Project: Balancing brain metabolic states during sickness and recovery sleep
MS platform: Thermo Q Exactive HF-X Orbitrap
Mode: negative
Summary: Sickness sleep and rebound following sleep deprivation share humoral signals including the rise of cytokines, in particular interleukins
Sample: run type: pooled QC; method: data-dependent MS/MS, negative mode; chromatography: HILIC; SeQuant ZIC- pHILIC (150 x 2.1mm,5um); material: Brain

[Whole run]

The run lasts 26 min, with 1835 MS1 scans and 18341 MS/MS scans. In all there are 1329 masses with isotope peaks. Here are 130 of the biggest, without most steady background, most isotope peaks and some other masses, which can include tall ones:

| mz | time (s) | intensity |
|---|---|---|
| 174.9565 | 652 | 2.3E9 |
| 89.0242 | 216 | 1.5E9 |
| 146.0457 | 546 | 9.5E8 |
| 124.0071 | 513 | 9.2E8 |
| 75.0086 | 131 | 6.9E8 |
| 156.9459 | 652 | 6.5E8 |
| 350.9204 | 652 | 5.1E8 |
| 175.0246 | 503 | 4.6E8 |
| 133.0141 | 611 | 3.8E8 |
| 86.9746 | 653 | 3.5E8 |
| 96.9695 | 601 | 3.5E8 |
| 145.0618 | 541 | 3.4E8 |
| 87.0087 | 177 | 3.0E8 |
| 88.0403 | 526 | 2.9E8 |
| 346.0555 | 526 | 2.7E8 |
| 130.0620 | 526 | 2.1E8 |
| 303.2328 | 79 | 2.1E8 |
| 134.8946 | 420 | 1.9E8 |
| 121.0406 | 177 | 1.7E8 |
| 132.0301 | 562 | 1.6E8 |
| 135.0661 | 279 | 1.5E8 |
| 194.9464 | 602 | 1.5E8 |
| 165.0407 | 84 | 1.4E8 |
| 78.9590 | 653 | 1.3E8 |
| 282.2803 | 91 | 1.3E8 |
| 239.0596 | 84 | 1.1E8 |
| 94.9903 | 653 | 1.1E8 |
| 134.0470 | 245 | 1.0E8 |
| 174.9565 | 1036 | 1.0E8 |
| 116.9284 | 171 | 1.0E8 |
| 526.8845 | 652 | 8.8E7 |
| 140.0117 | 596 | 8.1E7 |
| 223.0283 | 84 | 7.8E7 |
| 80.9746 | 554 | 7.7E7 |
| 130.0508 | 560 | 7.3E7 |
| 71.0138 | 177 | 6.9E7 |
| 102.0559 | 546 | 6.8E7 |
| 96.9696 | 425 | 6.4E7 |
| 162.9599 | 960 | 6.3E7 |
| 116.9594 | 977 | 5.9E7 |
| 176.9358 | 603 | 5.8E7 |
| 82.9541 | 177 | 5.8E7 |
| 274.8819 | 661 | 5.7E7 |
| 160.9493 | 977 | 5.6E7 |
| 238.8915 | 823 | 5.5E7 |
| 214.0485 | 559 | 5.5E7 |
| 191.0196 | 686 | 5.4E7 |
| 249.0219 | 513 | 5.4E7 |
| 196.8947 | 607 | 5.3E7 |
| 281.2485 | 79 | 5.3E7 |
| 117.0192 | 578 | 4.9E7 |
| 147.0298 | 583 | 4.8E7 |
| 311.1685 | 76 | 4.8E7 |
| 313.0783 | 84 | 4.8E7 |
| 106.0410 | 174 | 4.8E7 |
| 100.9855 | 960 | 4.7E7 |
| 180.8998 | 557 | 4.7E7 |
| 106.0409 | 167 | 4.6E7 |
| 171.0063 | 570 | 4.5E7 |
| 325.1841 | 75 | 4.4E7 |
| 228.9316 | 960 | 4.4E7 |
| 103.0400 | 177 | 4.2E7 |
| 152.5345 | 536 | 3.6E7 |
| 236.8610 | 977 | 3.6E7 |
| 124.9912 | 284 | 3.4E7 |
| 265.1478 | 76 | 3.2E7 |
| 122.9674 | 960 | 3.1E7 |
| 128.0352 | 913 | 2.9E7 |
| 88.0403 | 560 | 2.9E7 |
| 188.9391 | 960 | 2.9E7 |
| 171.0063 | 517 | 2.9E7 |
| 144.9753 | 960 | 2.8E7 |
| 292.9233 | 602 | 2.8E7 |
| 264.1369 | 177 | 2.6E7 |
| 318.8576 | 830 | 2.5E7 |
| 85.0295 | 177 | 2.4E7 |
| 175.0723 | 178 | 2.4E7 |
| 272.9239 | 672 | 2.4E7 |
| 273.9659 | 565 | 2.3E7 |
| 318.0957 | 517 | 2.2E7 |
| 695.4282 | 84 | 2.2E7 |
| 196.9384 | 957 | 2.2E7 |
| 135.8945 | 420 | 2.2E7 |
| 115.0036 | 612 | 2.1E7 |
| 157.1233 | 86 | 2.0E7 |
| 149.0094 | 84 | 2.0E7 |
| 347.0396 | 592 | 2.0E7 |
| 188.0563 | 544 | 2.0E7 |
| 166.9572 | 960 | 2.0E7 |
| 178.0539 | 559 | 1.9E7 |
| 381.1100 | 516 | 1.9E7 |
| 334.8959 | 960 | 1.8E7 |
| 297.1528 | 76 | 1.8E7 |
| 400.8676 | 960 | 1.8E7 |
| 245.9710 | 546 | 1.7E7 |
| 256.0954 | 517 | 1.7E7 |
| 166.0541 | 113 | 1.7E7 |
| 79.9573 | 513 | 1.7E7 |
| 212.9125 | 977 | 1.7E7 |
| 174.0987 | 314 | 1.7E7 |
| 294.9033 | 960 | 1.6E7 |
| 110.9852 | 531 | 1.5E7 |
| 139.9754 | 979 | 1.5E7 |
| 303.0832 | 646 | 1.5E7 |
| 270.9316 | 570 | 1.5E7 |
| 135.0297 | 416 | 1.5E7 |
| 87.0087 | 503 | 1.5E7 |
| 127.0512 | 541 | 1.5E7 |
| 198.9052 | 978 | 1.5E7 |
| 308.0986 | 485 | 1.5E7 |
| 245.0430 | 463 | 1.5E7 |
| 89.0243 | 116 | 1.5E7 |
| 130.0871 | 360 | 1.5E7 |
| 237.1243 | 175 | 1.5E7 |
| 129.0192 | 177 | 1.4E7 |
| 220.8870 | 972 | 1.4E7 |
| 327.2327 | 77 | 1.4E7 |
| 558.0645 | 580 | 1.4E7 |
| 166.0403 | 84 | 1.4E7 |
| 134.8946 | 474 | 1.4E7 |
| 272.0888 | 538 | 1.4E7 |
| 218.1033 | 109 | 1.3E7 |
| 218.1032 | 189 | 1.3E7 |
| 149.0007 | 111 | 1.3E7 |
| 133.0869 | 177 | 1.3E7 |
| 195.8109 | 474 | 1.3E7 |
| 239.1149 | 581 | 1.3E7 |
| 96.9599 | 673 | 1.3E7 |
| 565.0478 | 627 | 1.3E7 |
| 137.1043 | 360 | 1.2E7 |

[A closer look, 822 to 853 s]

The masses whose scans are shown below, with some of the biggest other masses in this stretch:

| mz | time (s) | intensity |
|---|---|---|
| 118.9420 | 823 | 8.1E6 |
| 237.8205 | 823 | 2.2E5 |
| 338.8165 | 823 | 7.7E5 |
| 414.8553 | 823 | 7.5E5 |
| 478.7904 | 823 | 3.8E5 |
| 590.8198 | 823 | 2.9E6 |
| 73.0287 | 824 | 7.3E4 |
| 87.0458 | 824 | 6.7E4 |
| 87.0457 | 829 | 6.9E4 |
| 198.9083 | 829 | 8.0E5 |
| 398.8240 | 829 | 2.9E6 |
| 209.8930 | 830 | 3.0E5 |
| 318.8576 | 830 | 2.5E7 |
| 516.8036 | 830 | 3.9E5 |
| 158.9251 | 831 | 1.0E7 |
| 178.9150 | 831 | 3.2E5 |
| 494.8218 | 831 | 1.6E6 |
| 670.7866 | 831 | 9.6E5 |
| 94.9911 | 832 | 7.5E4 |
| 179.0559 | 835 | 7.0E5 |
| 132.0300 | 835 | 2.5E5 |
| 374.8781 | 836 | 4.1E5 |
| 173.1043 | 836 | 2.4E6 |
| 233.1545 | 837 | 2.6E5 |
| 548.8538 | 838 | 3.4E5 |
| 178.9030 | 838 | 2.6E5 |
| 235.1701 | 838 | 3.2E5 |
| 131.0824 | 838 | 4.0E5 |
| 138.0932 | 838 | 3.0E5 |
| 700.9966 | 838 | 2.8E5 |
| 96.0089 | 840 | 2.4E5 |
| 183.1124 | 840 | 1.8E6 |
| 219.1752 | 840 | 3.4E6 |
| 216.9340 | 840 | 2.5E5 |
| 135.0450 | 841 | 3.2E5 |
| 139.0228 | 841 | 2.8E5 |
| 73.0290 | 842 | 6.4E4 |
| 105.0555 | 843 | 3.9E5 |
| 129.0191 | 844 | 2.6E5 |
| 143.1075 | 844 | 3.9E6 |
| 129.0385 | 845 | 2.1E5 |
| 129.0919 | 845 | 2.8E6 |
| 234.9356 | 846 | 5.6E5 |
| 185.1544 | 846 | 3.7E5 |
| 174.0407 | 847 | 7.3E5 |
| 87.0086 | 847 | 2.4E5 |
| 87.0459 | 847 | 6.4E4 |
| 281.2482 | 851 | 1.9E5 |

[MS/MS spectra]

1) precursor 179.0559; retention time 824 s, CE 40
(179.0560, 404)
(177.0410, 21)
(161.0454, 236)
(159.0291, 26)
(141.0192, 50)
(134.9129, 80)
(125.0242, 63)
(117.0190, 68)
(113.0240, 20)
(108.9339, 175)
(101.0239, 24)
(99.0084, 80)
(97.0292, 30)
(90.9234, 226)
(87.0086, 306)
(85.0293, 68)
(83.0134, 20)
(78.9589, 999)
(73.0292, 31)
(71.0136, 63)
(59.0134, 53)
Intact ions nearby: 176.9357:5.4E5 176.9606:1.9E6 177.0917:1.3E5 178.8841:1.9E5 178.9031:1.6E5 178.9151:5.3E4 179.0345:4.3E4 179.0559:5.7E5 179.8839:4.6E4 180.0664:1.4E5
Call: Composition C6H11O6-; not identified further. Much of the strong signal is not assigned to this ion.

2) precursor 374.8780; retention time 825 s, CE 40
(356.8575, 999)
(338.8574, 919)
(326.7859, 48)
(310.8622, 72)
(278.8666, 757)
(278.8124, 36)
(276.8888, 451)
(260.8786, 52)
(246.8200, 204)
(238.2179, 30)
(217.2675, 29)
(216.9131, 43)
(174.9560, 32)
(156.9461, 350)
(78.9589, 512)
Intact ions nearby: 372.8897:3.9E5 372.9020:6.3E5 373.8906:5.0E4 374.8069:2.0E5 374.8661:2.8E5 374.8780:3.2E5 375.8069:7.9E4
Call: Reads as inorganic or metal-containing ion. Estimated probability 0.80. The spectrum may be mixed.

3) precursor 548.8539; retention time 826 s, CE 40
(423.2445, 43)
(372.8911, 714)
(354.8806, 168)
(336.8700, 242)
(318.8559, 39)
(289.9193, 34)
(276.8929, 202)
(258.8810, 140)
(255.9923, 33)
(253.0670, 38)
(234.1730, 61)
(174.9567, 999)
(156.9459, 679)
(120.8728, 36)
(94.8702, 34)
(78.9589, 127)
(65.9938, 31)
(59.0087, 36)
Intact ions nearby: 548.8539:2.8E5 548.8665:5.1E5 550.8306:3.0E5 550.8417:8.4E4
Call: Reads as inorganic or metal-containing ion. Estimated probability 0.80. The spectrum may be mixed.

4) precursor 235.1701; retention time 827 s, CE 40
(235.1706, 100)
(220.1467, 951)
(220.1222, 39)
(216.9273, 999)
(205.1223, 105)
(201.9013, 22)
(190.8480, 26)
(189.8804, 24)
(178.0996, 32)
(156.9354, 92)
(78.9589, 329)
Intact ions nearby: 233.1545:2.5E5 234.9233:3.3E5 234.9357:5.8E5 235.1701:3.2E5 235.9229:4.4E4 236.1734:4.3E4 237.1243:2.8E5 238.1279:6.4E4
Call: C15H23O2-; most likely C15H24O2 as [M-H]-. No structure assigned. The spectrum may be mixed.

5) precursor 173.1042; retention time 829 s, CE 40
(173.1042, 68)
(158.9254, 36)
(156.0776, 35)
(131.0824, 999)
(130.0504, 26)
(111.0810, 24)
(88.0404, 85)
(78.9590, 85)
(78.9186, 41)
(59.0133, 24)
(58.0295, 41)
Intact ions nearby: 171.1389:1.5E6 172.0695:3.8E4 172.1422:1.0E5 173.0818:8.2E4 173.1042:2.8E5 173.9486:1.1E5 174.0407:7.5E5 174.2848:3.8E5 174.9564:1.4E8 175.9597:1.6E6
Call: C6H13N4O2-; most likely C6H14N4O2 as [M-H]-. No structure assigned. Estimated probability 1.00.
Fragment ions: m/z 173.1042 C6H13N4O2- precursor | m/z 131.0824 C5H11N2O2- (loss of CH2N2) | m/z 88.0404 C3H6NO2- (loss of C3H7N3) | m/z 58.0295 C2H4NO-
Candidates for C6H14N4O2 [M-H]-, with the chance of each: Arginine, NC(N)=NCCCC(N)C(=O)O, p=0.17 | 3-amino-5-(diaminomethylideneamino)pentanoic acid, N=C(N)NCCC(N)CC(=O)O, p=0.03 | not listed, p=0.80

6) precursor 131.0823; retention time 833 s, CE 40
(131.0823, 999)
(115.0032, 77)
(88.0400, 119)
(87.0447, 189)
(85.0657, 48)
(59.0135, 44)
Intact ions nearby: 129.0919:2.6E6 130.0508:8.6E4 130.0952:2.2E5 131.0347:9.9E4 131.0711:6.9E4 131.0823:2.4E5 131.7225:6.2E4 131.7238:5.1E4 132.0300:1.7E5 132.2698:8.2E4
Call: Elutes with scan 5, which has this ion among its fragments, so it may be a piece formed before the scan. Going by this scan only: Tentative composition C5H11N2O2-. This spectrum alone may not be enough to confirm it. Estimated probability 0.78.
Fragment ions: m/z 131.0823 C5H11N2O2- precursor | m/z 88.0400 C3H6NO2- (loss of C2H5N) | m/z 87.0447 C4H7O2- (loss of CH4N2) | m/z 59.0135 C2H3O2- (loss of C3H8N2)

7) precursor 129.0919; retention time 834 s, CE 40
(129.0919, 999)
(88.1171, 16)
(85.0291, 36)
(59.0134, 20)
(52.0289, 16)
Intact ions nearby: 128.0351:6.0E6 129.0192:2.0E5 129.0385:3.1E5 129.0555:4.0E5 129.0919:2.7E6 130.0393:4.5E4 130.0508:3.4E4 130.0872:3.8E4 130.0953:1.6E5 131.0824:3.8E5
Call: C7H13O2-; most likely C7H14O2 as [M-H]-. No structure assigned. Estimated probability 0.89.
Fragment ions: m/z 129.0919 C7H13O2- precursor | m/z 85.0291 C4H5O2- (loss of C3H8) | m/z 59.0134 C2H3O2- (loss of C5H10)

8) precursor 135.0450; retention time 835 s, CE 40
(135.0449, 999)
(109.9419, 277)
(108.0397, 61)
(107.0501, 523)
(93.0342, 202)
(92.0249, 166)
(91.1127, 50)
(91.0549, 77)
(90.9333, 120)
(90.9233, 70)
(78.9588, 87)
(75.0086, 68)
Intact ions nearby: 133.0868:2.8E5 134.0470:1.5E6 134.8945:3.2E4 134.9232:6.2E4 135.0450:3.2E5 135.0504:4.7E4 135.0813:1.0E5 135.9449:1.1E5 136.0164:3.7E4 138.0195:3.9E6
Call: C8H7O2-; most likely C8H8O2 as [M-H]-. No structure assigned.

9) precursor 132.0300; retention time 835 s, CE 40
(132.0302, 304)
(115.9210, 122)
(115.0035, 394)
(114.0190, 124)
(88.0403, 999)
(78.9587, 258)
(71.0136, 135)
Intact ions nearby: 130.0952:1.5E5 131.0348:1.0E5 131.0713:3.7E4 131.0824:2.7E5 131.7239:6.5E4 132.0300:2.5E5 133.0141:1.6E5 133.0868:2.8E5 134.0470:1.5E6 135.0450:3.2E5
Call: Composition C4H6NO4-; not identified further. Estimated probability 1.00.
Fragment ions: m/z 132.0302 C4H6NO4- precursor | m/z 115.0035 C4H3O4- (loss of NH3) | m/z 114.0190 C4H4NO3- (loss of H2O) | m/z 88.0403 C3H6NO2- (loss of CO2) | m/z 71.0136 C3H3O2- (loss of CH3NO2)

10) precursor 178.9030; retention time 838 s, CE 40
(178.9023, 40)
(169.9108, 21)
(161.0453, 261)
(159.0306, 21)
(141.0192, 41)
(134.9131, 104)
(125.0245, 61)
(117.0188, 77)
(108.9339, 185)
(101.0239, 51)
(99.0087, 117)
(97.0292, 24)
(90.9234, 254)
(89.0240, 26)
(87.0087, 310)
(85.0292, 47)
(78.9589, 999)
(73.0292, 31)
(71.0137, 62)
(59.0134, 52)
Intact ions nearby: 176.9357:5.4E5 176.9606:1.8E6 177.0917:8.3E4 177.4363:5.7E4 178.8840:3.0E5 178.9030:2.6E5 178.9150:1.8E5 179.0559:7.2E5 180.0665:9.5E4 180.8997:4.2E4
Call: Unknown. The spectrum may be mixed.

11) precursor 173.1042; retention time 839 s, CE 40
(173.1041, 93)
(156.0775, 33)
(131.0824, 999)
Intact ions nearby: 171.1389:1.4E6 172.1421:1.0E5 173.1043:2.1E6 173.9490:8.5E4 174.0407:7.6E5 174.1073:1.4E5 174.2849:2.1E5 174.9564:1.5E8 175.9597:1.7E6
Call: [M-H]- of C6H14N4O2: Arginine, NC(N)=NCCCC(N)C(=O)O. Estimated probability 0.92.
Fragment ions: m/z 173.1041 C6H13N4O2- precursor | m/z 131.0824 C5H11N2O2- (loss of CH2N2)
Candidates for C6H14N4O2 [M-H]-, with the chance of each: Arginine, NC(N)=NCCCC(N)C(=O)O, p=0.92 | not listed, p=0.08

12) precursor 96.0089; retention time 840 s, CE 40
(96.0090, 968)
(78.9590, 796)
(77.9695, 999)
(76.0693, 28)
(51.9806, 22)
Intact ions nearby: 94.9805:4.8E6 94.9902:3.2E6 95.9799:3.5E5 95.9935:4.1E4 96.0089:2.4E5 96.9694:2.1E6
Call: Tentative composition C4H2NO2-. Much of the strong signal is not assigned to this ion. The spectrum may be mixed.

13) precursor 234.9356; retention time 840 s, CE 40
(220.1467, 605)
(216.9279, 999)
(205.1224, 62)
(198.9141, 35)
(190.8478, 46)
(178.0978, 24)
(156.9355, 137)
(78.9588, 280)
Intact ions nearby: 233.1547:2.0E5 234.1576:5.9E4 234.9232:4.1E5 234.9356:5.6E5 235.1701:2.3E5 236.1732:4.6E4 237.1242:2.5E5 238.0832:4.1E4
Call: Reads as inorganic or metal-containing ion. Estimated probability 0.80. The spectrum may be mixed.

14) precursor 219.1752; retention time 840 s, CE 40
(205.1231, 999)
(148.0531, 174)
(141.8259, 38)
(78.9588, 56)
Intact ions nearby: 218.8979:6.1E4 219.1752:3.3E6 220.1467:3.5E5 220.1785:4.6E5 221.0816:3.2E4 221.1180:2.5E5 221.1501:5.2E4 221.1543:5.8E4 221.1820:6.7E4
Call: Tentative composition C15H23O-. This scan alone may not settle the call. Much of the strong signal is not assigned to this ion.

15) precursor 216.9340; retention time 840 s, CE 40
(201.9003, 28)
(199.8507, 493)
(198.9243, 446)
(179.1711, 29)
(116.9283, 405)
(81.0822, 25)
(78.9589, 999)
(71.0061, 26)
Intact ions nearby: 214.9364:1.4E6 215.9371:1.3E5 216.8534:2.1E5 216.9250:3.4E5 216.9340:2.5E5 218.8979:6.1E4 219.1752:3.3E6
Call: Reads as inorganic or metal-containing ion. Estimated probability 0.80. The spectrum may be mixed.

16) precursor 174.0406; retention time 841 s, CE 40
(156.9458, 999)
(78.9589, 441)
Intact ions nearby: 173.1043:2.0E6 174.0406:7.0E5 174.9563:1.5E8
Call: Tentative composition C6H8NO5-. Much of the strong signal is not assigned to this ion.

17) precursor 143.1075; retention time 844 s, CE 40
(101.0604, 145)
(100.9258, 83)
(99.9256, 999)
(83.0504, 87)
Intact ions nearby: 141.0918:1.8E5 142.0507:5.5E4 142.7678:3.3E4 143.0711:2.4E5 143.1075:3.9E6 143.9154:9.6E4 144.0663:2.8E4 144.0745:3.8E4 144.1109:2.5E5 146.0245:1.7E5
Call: C8H15O2-; most likely C8H16O2 as [M-H]-. No structure assigned. Much of the strong signal is not assigned to this ion.

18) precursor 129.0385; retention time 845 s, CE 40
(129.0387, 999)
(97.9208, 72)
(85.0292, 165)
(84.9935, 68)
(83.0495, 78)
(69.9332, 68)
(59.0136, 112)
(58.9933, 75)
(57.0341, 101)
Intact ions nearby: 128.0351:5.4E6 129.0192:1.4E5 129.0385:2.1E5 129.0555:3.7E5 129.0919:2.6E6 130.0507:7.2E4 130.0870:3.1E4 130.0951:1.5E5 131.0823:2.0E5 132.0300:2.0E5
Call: Tentative composition C5H6NO3-. What was isolated is the M+1 isotope of that ion. Estimated probability 0.79. The spectrum may be mixed.

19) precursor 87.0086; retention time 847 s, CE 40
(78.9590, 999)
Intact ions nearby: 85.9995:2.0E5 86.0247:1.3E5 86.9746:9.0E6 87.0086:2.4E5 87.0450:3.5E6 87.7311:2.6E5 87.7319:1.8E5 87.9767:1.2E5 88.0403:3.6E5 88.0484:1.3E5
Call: Tentative composition C3H3O3-. Much of the strong signal is not assigned to this ion. The spectrum may be mixed.

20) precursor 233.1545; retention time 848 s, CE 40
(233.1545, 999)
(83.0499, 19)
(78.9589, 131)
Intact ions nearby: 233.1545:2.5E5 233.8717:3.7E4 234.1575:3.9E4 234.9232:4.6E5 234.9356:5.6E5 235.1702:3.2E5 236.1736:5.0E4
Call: Tentative composition C15H21O2-.

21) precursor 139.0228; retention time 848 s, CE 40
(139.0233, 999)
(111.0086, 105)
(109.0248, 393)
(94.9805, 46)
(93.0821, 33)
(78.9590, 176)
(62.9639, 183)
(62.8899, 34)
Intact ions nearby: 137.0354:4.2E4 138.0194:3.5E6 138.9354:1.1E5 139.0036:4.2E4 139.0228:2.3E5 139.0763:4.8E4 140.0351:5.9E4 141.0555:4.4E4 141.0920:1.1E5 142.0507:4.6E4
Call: Tentative composition C6H4NO3-. What was isolated is the M+1 isotope of that ion.

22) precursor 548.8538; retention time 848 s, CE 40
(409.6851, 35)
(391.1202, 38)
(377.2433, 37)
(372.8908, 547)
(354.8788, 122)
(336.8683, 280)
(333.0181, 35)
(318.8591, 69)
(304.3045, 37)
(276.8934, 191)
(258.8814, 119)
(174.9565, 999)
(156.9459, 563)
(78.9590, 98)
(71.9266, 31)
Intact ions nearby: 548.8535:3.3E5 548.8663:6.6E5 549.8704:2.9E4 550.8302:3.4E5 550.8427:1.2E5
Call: Reads as inorganic or metal-containing ion. Estimated probability 0.80. The spectrum may be mixed.

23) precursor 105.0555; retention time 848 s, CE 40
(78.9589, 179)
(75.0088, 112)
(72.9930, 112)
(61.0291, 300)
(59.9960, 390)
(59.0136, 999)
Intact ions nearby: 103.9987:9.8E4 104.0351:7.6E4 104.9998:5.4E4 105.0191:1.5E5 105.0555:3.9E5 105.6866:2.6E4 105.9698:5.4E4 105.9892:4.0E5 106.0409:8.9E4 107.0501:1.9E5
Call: Tentatively Diethylene glycol, OCCOCCO or a related isomer (C4H10O3, [M-H]-). Estimated probability 0.51. Class: Organooxygen compounds.
Fragment ions: m/z 75.0088 C2H3O3- (loss of C2H6) | m/z 61.0291 C2H5O2- (loss of C2H4O) | m/z 59.0136 C2H3O2- (loss of C2H6O)
Candidates for C4H10O3 [M-H]-, with the chance of each: Diethylene glycol, OCCOCCO, p=0.49 | not listed, p=0.51

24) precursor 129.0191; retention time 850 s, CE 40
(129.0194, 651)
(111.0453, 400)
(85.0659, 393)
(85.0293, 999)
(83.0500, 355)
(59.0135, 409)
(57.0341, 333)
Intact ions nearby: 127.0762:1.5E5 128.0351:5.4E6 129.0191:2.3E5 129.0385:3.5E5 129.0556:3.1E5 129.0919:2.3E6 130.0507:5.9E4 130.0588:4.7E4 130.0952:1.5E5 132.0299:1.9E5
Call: Composition C5H5O4-; not identified further. Estimated probability 1.00.
Fragment ions: m/z 129.0194 C5H5O4- precursor | m/z 85.0293 C4H5O2- (loss of CO2) | m/z 59.0135 C2H3O2- (loss of C3H2O2) | m/z 57.0341 C3H5O- (loss of C2O3)

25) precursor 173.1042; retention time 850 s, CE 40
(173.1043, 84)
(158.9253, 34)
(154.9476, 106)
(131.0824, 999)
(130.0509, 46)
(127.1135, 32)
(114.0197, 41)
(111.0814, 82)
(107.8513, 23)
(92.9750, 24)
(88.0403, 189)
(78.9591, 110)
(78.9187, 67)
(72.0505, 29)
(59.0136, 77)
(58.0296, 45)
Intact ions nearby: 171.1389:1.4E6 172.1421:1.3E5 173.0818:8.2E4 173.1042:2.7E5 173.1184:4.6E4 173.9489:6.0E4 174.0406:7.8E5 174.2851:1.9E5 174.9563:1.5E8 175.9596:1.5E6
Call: C6H13N4O2-; most likely C6H14N4O2 as [M-H]-. No structure assigned. Estimated probability 1.00. Class: Carboxylic acids and derivatives.
Fragment ions: m/z 173.1043 C6H13N4O2- precursor | m/z 131.0824 C5H11N2O2- (loss of CH2N2) | m/z 88.0403 C3H6NO2- (loss of C3H7N3) | m/z 59.0136 C2H3O2- | m/z 58.0296 C2H4NO-
Candidates for C6H14N4O2 [M-H]-, with the chance of each: Arginine, NC(N)=NCCCC(N)C(=O)O, p=0.17 | 3-amino-5-(diaminomethylideneamino)pentanoic acid, N=C(N)NCCC(N)CC(=O)O, p=0.03 | not listed, p=0.80

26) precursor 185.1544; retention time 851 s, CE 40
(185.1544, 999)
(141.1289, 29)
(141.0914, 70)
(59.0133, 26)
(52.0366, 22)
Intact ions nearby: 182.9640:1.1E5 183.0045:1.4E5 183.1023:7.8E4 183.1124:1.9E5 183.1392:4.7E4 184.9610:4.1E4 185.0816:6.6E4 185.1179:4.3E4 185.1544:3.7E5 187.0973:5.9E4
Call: C11H21O2-; most likely C11H22O2 as [M-H]-. No structure assigned. Estimated probability 0.91.
Fragment ions: m/z 185.1544 C11H21O2- precursor | m/z 141.1289 C9H17O- (loss of C2H4O) | m/z 141.0914 C8H13O2- (loss of C3H8) | m/z 59.0133 C2H3O2-
Candidates for C11H22O2 [M-H]-, with the chance of each: CCC(CCCC(C)C)CC(=O)O (in silico), p=0.10 | CCC(C)CC(C)CC(C)C(=O)O, p=0.07 | 4-ethyl-3-propan-2-ylhexanoic acid, CCC(CC)C(CC(=O)O)C(C)C, p=0.07 | not listed, p=0.76

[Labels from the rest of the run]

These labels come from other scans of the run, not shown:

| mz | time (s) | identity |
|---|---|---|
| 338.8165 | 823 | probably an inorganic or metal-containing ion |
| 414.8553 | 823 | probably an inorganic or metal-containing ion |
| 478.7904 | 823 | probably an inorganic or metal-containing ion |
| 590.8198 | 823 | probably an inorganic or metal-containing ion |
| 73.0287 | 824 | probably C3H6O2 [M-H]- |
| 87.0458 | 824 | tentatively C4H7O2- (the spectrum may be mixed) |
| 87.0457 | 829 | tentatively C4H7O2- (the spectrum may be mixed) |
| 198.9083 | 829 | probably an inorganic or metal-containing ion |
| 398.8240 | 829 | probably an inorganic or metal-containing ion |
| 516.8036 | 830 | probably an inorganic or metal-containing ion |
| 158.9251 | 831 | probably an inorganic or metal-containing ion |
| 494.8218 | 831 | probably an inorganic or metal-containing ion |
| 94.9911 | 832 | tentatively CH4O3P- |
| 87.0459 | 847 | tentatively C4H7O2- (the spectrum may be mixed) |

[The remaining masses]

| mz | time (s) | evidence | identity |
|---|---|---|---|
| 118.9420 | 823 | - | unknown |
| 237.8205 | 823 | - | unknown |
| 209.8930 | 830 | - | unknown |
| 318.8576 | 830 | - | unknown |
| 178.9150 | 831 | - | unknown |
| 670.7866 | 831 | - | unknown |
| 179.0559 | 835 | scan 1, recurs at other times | probably C6H11O6- (the spectrum may be mixed) (perhaps background, or a peak's tail) |
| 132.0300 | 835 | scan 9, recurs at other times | C4H6NO4- (perhaps background, or a peak's tail) |
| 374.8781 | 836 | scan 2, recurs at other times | probably an inorganic or metal-containing ion (perhaps background, or a peak's tail) |
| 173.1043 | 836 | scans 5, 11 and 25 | Arginine, C6H14N4O2 [M-H]- |
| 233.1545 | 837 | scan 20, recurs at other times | tentatively C15H21O2- (perhaps background, or a peak's tail) |
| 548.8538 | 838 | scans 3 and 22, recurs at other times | probably an inorganic or metal-containing ion (perhaps background, or a peak's tail) |
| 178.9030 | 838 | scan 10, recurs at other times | unknown (perhaps background, or a peak's tail) |
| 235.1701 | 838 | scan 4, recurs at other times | probably C15H24O2 [M-H]- (the spectrum may be mixed) (perhaps background, or a peak's tail) |
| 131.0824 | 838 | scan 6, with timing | C5H11N2O2-, probably an in-source fragment of the molecule that gives 173.1043 (Arginine) |
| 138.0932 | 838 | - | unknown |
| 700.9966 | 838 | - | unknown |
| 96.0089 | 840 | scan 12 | tentatively C4H2NO2- (the spectrum may be mixed) |
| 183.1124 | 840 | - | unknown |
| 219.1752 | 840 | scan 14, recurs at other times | tentatively C15H23O- (the spectrum may be mixed) (perhaps background, or a peak's tail) |
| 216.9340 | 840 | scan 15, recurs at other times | probably an inorganic or metal-containing ion (perhaps background, or a peak's tail) |
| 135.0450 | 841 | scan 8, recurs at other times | probably C8H8O2 [M-H]- (perhaps background, or a peak's tail) |
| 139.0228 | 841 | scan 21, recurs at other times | perhaps an isotope peak of C6H4NO3- (perhaps background, or a peak's tail) |
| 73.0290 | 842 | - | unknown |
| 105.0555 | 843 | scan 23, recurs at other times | tentatively Diethylene glycol or an isomer, C4H10O3 [M-H]-, usually a lab contaminant (perhaps background, or a peak's tail) |
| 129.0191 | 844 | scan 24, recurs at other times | C5H5O4- (perhaps background, or a peak's tail) |
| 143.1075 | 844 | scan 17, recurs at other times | probably C8H16O2 [M-H]- (the spectrum may be mixed) (perhaps background, or a peak's tail) |
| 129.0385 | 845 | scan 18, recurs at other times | perhaps an isotope peak of C5H6NO3- (perhaps background, or a peak's tail) |
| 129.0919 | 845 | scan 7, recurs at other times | probably C7H14O2 [M-H]- (perhaps background, or a peak's tail) |
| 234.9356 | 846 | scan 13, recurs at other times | probably an inorganic or metal-containing ion (perhaps background, or a peak's tail) |
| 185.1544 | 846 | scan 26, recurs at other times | probably C11H22O2 [M-H]- (perhaps background, or a peak's tail) |
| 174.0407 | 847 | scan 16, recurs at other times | tentatively C6H8NO5- (the spectrum may be mixed) (perhaps background, or a peak's tail) |
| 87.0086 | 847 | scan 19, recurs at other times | tentatively C3H3O3- (the spectrum may be mixed) (perhaps background, or a peak's tail) |
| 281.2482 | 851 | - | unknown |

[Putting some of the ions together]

- At 836 s, 2 masses probably come from one molecule, Arginine (C6H14N4O2): 173.1043 [M-H]- and 131.0824 fragment.